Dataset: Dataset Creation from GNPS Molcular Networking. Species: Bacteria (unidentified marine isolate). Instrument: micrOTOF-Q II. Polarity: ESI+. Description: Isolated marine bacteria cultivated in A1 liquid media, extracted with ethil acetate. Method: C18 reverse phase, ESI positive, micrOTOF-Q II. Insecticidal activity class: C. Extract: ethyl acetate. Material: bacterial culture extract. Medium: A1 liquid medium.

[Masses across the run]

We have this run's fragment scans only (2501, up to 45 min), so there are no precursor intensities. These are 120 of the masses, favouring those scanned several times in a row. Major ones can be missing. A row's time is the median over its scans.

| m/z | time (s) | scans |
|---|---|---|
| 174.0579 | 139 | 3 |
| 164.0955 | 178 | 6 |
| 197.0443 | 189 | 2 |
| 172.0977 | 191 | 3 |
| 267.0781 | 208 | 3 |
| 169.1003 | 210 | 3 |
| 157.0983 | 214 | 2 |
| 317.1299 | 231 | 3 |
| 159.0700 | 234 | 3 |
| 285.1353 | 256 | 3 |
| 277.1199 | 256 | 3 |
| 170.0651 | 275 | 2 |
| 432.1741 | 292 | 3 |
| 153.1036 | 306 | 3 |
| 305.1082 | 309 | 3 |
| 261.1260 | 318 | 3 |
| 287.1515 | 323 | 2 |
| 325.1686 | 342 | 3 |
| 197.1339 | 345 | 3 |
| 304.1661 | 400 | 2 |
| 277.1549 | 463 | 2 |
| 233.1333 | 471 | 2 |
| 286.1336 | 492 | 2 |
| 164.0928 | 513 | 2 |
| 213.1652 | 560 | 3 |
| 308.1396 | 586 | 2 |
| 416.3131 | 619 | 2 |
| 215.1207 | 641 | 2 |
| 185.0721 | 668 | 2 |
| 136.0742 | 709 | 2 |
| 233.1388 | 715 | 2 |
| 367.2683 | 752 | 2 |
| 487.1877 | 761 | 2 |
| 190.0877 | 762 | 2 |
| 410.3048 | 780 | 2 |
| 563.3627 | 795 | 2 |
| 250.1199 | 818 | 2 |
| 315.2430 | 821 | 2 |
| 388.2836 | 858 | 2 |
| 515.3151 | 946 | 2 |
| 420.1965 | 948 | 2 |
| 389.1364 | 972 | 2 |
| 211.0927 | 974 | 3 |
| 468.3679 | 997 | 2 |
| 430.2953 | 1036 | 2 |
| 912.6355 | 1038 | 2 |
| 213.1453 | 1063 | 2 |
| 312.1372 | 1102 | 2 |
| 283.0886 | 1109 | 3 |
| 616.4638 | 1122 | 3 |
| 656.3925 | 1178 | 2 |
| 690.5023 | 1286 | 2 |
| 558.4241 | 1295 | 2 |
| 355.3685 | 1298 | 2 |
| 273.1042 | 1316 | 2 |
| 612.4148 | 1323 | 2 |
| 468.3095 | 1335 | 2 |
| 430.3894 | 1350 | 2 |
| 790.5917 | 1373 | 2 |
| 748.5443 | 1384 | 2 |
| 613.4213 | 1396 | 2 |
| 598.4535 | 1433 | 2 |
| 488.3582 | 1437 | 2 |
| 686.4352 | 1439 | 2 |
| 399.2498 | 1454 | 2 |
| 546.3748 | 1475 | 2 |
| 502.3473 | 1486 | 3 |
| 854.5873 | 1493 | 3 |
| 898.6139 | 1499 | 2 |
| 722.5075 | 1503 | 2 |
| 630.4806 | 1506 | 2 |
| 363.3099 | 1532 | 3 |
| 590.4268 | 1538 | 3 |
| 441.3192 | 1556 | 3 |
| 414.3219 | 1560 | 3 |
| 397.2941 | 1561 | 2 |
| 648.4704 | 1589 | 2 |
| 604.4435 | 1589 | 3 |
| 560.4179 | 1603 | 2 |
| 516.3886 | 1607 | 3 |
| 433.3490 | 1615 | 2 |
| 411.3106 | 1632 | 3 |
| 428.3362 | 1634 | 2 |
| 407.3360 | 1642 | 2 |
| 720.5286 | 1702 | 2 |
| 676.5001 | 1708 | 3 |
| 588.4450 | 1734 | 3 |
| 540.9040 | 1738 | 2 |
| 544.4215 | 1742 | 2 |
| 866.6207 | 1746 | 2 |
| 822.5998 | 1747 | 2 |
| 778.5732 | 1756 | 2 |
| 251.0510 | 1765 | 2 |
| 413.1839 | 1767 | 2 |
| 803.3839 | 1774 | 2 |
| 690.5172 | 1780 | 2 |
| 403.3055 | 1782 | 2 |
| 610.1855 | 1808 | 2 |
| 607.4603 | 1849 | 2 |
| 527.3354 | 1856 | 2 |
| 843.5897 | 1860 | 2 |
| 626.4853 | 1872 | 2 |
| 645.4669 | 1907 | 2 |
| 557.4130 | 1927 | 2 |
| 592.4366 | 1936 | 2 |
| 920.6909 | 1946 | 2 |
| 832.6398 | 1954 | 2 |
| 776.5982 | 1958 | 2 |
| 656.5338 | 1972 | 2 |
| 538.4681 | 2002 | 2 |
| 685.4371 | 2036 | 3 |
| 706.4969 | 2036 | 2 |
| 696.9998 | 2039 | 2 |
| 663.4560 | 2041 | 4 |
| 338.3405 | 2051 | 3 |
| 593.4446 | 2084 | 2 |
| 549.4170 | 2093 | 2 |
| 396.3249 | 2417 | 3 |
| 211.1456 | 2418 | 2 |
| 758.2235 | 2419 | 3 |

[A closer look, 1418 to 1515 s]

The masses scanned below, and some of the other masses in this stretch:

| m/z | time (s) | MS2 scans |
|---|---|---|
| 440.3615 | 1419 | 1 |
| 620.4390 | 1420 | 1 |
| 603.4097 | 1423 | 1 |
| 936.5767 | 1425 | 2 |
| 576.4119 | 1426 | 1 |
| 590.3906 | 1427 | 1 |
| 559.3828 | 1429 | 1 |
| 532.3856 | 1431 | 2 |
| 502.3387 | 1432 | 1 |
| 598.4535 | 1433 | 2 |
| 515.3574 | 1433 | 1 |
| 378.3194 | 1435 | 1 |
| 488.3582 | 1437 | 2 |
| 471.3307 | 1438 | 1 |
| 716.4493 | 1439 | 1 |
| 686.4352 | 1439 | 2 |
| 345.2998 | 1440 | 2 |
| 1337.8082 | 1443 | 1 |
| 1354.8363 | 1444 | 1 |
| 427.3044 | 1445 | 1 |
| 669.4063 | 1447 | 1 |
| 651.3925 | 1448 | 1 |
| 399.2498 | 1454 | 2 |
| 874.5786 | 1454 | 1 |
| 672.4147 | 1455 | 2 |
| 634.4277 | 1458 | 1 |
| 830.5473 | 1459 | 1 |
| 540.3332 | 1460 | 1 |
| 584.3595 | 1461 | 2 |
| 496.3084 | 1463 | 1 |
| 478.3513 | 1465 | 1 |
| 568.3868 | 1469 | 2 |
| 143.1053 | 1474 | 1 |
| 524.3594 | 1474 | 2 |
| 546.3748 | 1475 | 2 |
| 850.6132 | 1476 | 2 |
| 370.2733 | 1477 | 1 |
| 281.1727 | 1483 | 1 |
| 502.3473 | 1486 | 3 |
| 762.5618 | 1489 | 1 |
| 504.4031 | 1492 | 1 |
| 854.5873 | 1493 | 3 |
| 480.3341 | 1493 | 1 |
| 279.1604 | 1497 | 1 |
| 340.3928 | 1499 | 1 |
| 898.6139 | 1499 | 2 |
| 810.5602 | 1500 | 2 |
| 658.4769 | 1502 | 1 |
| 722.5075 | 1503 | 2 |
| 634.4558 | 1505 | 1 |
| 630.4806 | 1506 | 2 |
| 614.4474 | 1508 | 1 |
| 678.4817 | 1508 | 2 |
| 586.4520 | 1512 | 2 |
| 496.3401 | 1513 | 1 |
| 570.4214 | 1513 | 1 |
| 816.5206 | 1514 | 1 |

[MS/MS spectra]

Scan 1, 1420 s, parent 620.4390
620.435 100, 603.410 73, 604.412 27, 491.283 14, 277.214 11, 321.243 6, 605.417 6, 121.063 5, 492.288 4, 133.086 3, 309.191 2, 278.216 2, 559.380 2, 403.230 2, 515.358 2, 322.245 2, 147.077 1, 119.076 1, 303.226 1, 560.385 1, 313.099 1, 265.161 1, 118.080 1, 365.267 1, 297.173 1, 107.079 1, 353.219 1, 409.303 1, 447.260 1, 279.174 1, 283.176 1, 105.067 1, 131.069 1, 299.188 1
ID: [M+NH4]+ of C32H58O10; best candidate, uncertain: Igepal CA, CC(C)(C)CC(C)(C)c1ccc(OCCOCCOCCOCCOCCOCCOCCOCCOCCO)cc1. (p = 0.52).
Annotated peaks: 620.435 precursor; 603.410 C32H59O10+ (loss of NH3); 491.283 C24H43O10+ (loss of C8H19N); 321.243 C20H33O3+; 277.214 C18H29O2+; 133.086 C6H13O3+; 121.063 C8H9O+
Ranked candidates for C32H58O10 [M+NH4]+: Igepal CA, CC(C)(C)CC(C)(C)c1ccc(OCCOCCOCCOCCOCCOCCOCCOCCOCCO)cc1 0.52; something else 0.48

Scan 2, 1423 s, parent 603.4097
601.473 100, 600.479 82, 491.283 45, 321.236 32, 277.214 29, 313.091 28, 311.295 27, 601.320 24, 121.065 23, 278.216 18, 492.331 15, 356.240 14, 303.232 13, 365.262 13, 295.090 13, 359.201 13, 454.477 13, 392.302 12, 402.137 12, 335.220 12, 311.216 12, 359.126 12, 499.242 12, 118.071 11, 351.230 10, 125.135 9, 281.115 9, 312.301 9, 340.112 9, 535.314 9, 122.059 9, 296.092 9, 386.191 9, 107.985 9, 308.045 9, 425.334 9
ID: Comes out with scan 1, and the two masses fit one molecule, C32H58O10, as [M+NH4]+ there and [M+H]+ here. That would make the ion C32H59O10+.

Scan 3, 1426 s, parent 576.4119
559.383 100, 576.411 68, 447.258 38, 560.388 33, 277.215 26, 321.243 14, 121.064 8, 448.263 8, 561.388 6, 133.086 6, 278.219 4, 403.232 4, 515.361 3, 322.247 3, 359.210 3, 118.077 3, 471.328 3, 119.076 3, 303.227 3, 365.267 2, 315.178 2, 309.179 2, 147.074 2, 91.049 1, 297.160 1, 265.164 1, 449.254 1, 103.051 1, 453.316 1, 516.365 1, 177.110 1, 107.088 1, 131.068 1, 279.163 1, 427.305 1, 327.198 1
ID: [M+NH4]+ of C30H54O9; best candidate, uncertain: Anapoe-X-114, CC(C)(C)CC(C)(C)c1ccc(OCCOCCOCCOCCOCCOCCOCCOCCO)cc1. (p = 0.63). Class: Benzene and substituted derivatives.
Annotated peaks: 576.411 precursor; 559.383 C30H55O9+ (loss of NH3); 447.258 C22H39O9+ (loss of C8H19N); 277.215 C18H29O2+; 133.086 C6H13O3+; 121.064 C8H9O+
Ranked candidates for C30H54O9 [M+NH4]+: Anapoe-X-114, CC(C)(C)CC(C)(C)c1ccc(OCCOCCOCCOCCOCCOCCOCCOCCO)cc1 0.63; something else 0.37

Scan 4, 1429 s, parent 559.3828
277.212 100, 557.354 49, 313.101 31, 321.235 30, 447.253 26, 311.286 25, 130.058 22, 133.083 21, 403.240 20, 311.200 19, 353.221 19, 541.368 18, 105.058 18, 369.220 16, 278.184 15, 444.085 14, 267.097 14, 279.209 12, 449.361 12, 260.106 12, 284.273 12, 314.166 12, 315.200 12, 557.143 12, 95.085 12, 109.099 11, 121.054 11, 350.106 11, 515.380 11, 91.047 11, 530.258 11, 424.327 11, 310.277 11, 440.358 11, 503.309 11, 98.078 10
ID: Appears at about the same time as scan 3, and together they fit one molecule, C30H54O9, as [M+NH4]+ there and [M+H]+ here. The ion is then C30H55O9+.

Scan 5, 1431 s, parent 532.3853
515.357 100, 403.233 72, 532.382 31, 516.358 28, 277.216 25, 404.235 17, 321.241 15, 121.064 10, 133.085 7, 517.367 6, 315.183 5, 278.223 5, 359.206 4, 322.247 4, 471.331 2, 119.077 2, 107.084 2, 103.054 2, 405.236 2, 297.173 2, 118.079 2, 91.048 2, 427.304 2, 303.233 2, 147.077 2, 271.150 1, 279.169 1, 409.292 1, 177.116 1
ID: [M+NH4]+ of C28H50O8; best candidate, uncertain: CC(C)(C)CC(C)(C)c1ccc(OCCOCCOCCOCCOCCOCCOCCO)cc1. (p = 0.64).
Annotated peaks: 532.382 precursor; 515.357 C28H51O8+ (loss of NH3); 403.233 C20H35O8+ (loss of C8H19N); 359.206 C18H31O7+ (loss of C10H23NO); 277.216 C18H29O2+; 121.064 C8H9O+
Ranked candidates for C28H50O8 [M+NH4]+: CC(C)(C)CC(C)(C)c1ccc(OCCOCCOCCOCCOCCOCCOCCO)cc1 0.64; CCCCCC(C)(C)c1ccc(OCCOCCOCCOCCOCCOCCOCCO)cc1 0.03; something else 0.33

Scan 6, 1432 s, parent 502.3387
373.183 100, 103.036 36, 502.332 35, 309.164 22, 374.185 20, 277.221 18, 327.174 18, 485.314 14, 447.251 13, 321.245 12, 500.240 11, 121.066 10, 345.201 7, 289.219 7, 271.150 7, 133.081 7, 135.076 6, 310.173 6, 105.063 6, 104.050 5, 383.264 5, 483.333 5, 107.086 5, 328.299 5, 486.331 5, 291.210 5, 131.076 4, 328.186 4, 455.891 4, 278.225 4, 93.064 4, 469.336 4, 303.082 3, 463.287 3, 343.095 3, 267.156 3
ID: Neutral losses: NH3 to 485.314. No confident formula. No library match.

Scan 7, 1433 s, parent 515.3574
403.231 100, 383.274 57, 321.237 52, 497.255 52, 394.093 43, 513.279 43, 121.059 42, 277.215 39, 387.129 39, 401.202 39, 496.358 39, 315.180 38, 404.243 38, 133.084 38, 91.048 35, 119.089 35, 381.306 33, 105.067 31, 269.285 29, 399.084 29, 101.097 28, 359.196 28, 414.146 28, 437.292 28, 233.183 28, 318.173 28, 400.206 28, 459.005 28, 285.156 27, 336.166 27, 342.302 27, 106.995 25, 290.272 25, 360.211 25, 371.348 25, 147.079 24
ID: Comes out with scan 5, and together they fit one molecule, C28H50O8, as [M+NH4]+ there and [M+H]+ here. So this ion is probably C28H51O8+.

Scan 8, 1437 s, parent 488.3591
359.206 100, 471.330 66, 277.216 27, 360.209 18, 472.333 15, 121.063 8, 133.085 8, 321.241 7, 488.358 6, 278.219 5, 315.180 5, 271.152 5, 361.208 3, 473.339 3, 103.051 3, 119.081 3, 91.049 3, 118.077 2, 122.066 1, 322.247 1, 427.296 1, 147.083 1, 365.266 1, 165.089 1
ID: [M+NH4]+ of C26H46O7, probably CC(C)(C)CC(C)(C)c1ccc(OCCOCCOCCOCCOCCOCCO)cc1. (p = 0.75). Class: Benzene and substituted derivatives.
Annotated peaks: 488.358 precursor; 471.330 C26H47O7+ (loss of NH3); 359.206 C18H31O7+ from *c1ccc(OCCOCCOCCOCCOCCOCCO)cc1; 315.180 C16H27O6+ (loss of C10H23NO); 271.152 C14H23O5+; 121.063 C8H9O+
Ranked candidates for C26H46O7 [M+NH4]+: CC(C)(C)CC(C)(C)c1ccc(OCCOCCOCCOCCOCCOCCO)cc1 0.75; something else 0.25

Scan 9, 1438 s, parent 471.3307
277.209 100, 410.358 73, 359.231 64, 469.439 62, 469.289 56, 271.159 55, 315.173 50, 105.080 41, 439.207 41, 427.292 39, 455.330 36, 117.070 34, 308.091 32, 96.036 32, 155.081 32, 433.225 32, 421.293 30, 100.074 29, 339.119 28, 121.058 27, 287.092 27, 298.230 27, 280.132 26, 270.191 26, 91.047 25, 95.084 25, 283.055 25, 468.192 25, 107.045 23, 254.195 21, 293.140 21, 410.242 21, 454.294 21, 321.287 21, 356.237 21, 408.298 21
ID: Appears at about the same time as scan 8, and the two masses fit one molecule, C26H46O7, as [M+NH4]+ there and [M+H]+ here. That would make the ion C26H47O7+.

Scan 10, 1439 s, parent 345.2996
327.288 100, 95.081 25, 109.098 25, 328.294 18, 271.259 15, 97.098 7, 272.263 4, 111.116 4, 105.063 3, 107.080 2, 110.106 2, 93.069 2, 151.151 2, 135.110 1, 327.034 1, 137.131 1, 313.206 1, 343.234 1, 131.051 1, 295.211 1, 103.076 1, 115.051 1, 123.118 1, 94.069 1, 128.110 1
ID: Likely the lipid MG 17:0 (C20H40O4, [M+H]+). (p = 0.72).
Annotated peaks: 327.288 C20H39O3+ (loss of H2O); 271.259 C17H35O2+ (loss of C3H6O2); 111.116 C8H15+

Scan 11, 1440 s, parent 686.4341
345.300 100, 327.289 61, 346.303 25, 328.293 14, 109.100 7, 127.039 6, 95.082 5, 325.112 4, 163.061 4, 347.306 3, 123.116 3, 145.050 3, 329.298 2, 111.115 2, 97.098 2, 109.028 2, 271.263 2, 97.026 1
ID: Tentative composition C32H64NO14+.
Annotated peaks: 345.300 C20H41O4+; 327.289 C20H39O3+; 127.039 C6H7O3+; 109.100 C8H13+

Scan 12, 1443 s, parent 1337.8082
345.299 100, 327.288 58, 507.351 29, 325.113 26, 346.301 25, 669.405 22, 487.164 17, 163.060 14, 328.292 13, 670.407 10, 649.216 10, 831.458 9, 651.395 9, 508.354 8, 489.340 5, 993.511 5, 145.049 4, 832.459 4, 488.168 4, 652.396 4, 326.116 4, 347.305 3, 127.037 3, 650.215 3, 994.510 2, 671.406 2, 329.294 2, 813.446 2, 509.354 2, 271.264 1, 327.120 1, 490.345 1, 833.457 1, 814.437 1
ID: Tentative composition C64H121O28+.
Annotated peaks: 993.511 C44H81O24+; 831.458 C38H71O19+; 507.351 C26H51O9+; 489.340 C26H49O8+; 345.299 C20H41O4+; 327.288 C20H39O3+; 325.113 C12H21O10+; 163.060 C6H11O5+; 145.049 C6H9O4+

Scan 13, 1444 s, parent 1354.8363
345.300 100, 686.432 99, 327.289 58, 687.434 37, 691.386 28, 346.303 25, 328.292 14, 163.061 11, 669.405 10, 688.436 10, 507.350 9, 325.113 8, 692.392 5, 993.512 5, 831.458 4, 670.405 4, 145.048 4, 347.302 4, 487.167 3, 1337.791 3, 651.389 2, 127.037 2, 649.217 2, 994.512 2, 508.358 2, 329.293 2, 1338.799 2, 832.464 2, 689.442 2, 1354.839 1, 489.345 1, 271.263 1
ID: Composition C64H124NO28+; not identified further. This ion alone may not settle the call. Much of the strong signal is not assigned to this ion.

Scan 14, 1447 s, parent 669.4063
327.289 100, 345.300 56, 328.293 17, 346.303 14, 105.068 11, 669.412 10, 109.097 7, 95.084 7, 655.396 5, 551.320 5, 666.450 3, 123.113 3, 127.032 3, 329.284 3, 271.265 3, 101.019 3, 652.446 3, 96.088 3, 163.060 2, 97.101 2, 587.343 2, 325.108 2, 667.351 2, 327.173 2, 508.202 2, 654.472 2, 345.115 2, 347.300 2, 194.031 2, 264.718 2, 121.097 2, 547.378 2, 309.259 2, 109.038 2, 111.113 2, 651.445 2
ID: Ion C32H61O14+, likely [M+H]+ of C32H60O14; structure open. (p = 0.74).
Annotated peaks: 551.320 C30H47O9+; 345.300 C20H41O4+; 327.289 C20H39O3+; 105.068 C8H9+; 95.084 C7H11+

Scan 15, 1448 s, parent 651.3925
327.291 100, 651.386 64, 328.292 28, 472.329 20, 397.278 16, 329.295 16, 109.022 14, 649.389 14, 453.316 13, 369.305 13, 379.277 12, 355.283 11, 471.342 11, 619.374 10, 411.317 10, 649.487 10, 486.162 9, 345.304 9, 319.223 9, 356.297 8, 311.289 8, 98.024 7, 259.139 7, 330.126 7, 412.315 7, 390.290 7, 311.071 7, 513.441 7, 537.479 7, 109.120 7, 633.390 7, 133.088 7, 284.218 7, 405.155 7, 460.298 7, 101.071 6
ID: Tentative composition C32H59O13+. This ion alone may not settle the call. (p = 0.78).
Annotated peaks: 651.386 precursor; 471.342 C30H47O4+; 453.316 C26H45O6+ (loss of C6H14O7); 405.155 C14H29O13+; 397.278 C19H41O8+; 355.283 C21H39O4+; 327.291 C20H39O3+; 319.223 C20H31O3+

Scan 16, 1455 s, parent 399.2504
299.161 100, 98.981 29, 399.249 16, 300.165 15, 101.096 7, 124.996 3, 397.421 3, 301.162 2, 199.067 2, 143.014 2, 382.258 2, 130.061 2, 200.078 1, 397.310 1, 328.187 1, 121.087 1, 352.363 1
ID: Tri(butoxyethyl)phosphate, CCCCOCCOP(=O)(OCCOCCCC)OCCOCCCC or a close isomer (C18H39O7P, [M+H]+). (p = 0.93). Class: Organic phosphoric acids and derivatives.
Annotated peaks: 399.249 precursor; 299.161 C12H28O6P+ (loss of C6H12O); 101.096 C6H13O+
Ranked candidates for C18H39O7P [M+H]+: Tri(butoxyethyl)phosphate, CCCCOCCOP(=O)(OCCOCCCC)OCCOCCCC 0.61; tris[1-(2-methylpropoxy)ethyl] phosphate, CC(C)COC(C)OP(=O)(OC(C)OCC(C)C)OC(C)OCC(C)C 0.12; something else 0.27

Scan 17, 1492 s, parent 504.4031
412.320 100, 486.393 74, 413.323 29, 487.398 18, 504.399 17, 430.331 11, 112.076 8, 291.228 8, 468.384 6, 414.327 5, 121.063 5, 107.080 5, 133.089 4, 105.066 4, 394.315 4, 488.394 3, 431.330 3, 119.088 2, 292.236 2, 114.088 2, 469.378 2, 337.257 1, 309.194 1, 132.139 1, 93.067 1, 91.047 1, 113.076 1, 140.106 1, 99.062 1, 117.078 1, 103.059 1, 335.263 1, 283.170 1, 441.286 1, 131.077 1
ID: Neutral losses: H2O to 486.393. Tentative formulas, best first: C26H54N3O6+, score 0.19. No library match.

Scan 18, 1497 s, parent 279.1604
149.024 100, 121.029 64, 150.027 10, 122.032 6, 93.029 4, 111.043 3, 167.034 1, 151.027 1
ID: [M+H]+, C16H22O4, CCCCOC(=O)c1ccccc1C(=O)OCCCC, Dibutyl phthalate [level 2] Ambiguous: Diisobutyl phthalate (CC(C)COC(=O)c1ccccc1C(=O)OCC(C)C) fits too. Compound class: Benzenoids / Benzene and substituted derivatives.
Annotated peaks: 149.024 C8H5O3+ (loss of C8H18O); 121.029 C7H5O2+ (loss of C9H18O2); 111.043 C6H7O2+ (loss of C10H16O2)

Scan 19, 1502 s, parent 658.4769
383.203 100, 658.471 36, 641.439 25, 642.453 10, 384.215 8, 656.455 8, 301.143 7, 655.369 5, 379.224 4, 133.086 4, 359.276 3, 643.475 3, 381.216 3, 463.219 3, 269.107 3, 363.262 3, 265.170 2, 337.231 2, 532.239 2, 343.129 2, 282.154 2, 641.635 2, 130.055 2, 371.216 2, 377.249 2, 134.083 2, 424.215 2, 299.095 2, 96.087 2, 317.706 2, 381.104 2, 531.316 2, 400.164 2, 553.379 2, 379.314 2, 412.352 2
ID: Tentative formulas, best first: C36H69NO7P+, score 0.14. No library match.

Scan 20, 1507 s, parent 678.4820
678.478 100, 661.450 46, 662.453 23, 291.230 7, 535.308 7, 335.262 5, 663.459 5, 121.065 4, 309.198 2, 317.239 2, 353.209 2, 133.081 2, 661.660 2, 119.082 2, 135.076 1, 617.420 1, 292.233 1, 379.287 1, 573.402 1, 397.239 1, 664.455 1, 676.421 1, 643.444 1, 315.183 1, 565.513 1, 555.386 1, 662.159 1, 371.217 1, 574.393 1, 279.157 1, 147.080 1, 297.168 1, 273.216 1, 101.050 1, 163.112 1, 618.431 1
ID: Ion C35H68NO11+, likely [M+NH4]+ of C35H64O11; structure open. (p = 0.92).
Annotated peaks: 678.478 precursor; 661.450 C35H65O11+ (loss of NH3); 535.308 C26H47O11+ (loss of C9H21N); 291.230 C19H31O2+; 121.065 C8H9O+
Ranked candidates for C35H64O11 [M+NH4]+: CCCCCCCCCc1ccc(OCCOCCOCCOCCOCCOCCOCCOCCOCCOCCO)cc1 0.49; CC(C)CCCCCCc1ccc(OCCOCCOCCOCCOCCOCCOCCOCCOCCOCCO)cc1 0.04; CCCCCCCCCc1ccccc1OCCOCCOCCOCCOCCOCCOCCOCCOCCOCCO 0.04; CC(C)C(C)CC(C)(C)c1ccc(OCCOCCOCCOCCOCCOCCOCCOCCOCCOCCO)cc1 0.04; CCCCCCC(C)(C)c1ccc(OCCOCCOCCOCCOCCOCCOCCOCCOCCOCCO)cc1 0.04; something else 0.35

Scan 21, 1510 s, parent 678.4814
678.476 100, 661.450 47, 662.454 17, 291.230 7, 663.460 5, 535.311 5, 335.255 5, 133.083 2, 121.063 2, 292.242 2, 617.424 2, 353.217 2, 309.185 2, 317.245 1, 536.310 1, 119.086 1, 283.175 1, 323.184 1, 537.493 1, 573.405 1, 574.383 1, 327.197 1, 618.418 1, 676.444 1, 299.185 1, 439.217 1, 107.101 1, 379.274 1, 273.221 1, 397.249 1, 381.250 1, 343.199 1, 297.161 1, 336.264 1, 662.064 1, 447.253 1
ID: Ion C35H68NO11+, likely [M+NH4]+ of C35H64O11; structure open. (p = 0.93).
Annotated peaks: 678.476 precursor; 661.450 C35H65O11+ (loss of NH3); 535.311 C26H47O11+ (loss of C9H21N); 335.255 C21H35O3+; 291.230 C19H31O2+; 133.083 C6H13O3+; 121.063 C8H9O+
Ranked candidates for C35H64O11 [M+NH4]+: CCCCCCCCCc1ccc(OCCOCCOCCOCCOCCOCCOCCOCCOCCOCCO)cc1 0.49; CC(C)CCCCCCc1ccc(OCCOCCOCCOCCOCCOCCOCCOCCOCCOCCO)cc1 0.04; CCCCCCCCCc1ccccc1OCCOCCOCCOCCOCCOCCOCCOCCOCCOCCO 0.04; CC(C)C(C)CC(C)(C)c1ccc(OCCOCCOCCOCCOCCOCCOCCOCCOCCOCCO)cc1 0.04; CCCCCCC(C)(C)c1ccc(OCCOCCOCCOCCOCCOCCOCCOCCOCCOCCO)cc1 0.04; something else 0.35

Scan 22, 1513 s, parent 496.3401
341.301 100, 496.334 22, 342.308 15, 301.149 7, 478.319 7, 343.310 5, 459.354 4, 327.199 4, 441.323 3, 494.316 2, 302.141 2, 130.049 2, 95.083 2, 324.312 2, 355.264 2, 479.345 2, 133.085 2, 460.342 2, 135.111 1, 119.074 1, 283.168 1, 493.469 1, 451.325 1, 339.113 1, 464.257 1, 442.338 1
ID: Tentative composition C24H51NO7P+. (p = 0.80). Class: Glycerophospholipids.
Annotated peaks: 496.334 precursor; 341.301 C21H41O3+ (loss of C3H10NO4P)

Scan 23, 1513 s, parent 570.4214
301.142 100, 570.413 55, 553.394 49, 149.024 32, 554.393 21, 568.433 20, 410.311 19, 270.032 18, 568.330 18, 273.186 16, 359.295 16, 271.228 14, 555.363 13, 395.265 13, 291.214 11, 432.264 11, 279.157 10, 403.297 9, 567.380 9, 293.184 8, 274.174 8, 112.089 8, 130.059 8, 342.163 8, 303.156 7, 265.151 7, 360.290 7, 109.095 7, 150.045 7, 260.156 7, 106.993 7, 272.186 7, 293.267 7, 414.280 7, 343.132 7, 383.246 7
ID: Neutral losses: NH3 to 553.394. Tentative formulas, best first: C34H56N3O4+, score 0.15. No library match.

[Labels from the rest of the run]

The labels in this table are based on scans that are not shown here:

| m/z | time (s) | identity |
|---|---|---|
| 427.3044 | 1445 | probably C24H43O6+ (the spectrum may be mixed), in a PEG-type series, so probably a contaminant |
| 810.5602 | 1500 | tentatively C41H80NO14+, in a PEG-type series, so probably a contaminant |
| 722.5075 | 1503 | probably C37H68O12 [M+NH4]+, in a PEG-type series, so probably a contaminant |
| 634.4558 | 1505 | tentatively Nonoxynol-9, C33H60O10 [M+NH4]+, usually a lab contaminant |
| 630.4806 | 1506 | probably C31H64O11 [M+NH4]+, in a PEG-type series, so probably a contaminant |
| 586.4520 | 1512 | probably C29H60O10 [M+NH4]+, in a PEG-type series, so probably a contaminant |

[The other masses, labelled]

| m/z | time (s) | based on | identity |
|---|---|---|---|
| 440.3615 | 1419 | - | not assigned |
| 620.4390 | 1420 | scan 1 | tentatively Igepal CA, C32H58O10 [M+NH4]+, usually a lab contaminant |
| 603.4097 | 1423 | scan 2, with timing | probably [M+H]+ of the molecule that gives 620.4390 (tentatively Igepal CA), usually a lab contaminant |
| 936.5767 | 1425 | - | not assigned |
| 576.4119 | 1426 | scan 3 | tentatively Anapoe-X-114, C30H54O9 [M+NH4]+, usually a lab contaminant |
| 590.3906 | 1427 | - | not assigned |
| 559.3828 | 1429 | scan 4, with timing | probably [M+H]+ of the molecule that gives 576.4119 (tentatively Anapoe-X-114), usually a lab contaminant |
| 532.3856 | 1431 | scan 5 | tentatively CC(C)(C)CC(C)(C)c1ccc(OCCOCCOCCOCCOCCOCCOCCO)cc1, C28H50O8 [M+NH4]+, usually a lab contaminant |
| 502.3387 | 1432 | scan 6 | not assigned |
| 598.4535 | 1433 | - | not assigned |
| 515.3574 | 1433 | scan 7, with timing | probably [M+H]+ of the molecule that gives 532.3856 (C28H50O8), usually a lab contaminant |
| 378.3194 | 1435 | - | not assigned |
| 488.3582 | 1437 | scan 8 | likely CC(C)(C)CC(C)(C)c1ccc(OCCOCCOCCOCCOCCOCCO)cc1, C26H46O7 [M+NH4]+, usually a lab contaminant |
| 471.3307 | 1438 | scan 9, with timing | probably [M+H]+ of the molecule that gives 488.3582 (C26H46O7), usually a lab contaminant |
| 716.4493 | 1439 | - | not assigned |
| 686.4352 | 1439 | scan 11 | tentatively C32H64NO14+ |
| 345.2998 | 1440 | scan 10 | likely MG 17:0, C20H40O4 [M+H]+ |
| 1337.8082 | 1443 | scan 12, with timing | probably [2M+H]+ of the molecule that gives 669.4063 (C32H60O14) |
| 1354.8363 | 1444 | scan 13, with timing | probably [2M+NH4]+ of the molecule that gives 669.4063 (C32H60O14) |
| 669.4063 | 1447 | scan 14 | probably C32H60O14 [M+H]+ |
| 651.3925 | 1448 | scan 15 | tentatively C32H59O13+ |
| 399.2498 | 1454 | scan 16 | Tri(butoxyethyl)phosphate or an isomer, C18H39O7P [M+H]+, usually a lab contaminant |
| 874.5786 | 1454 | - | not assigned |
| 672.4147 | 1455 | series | probably a PEG-type polymer or detergent, one of a series with steps of C2H4O |
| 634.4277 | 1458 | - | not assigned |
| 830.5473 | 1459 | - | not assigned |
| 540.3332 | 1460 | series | probably a PEG-type polymer or detergent, one of a series with steps of C2H4O |
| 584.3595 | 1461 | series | probably a PEG-type polymer or detergent, one of a series with steps of C2H4O |
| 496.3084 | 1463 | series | probably a PEG-type polymer or detergent, one of a series with steps of C2H4O |
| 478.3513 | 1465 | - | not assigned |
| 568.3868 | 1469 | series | probably a PEG-type polymer or detergent, one of a series with steps of C2H4O |
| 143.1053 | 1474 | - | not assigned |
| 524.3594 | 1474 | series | probably a PEG-type polymer or detergent, one of a series with steps of C2H4O |
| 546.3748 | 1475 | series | probably a PEG-type polymer or detergent, one of a series with steps of C2H4O |
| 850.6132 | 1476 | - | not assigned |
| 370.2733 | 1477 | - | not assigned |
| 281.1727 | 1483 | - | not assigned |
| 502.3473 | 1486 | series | probably a PEG-type polymer or detergent, one of a series with steps of C2H4O |
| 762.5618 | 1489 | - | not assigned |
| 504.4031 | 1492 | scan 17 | not assigned |
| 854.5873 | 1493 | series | probably a PEG-type polymer or detergent, one of a series with steps of C2H4O |
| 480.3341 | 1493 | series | probably a PEG-type polymer or detergent, one of a series with steps of C2H4O |
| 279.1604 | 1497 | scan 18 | putatively Dibutyl phthalate or an isomer, C16H22O4 [M+H]+, usually a lab contaminant |
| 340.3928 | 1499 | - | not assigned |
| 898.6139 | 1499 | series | probably a PEG-type polymer or detergent, one of a series with steps of C2H4O |
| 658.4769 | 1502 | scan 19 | not assigned |
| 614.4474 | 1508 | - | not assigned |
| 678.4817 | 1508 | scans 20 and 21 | probably C35H64O11 [M+NH4]+, in a PEG-type series, so probably a contaminant |
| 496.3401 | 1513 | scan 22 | tentatively C24H51NO7P+ |
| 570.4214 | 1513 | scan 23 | not assigned |
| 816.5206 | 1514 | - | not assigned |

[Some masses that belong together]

- At 1420 s, 2 masses probably come from one molecule, tentatively Igepal CA (C32H58O10), usually a lab contaminant: 620.4390 [M+NH4]+ and 603.4097 [M+H]+.
- At 1426 s, 2 masses probably come from one molecule, tentatively Anapoe-X-114 (C30H54O9), usually a lab contaminant: 576.4119 [M+NH4]+ and 559.3828 [M+H]+.
- At 1431 s, 2 masses probably come from one molecule, tentatively CC(C)(C)CC(C)(C)c1ccc(OCCOCCOCCOCCOCCOCCOCCO)cc1 (C28H50O8), usually a lab contaminant: 532.3856 [M+NH4]+ and 515.3574 [M+H]+.
- At 1437 s, 2 masses probably come from one molecule, likely CC(C)(C)CC(C)(C)c1ccc(OCCOCCOCCOCCOCCOCCO)cc1 (C26H46O7), usually a lab contaminant: 488.3582 [M+NH4]+ and 471.3307 [M+H]+.
- At 1447 s, 3 masses probably come from one molecule, C32H60O14: 669.4063 [M+H]+, 1337.8082 [2M+H]+ and 1354.8363 [2M+NH4]+.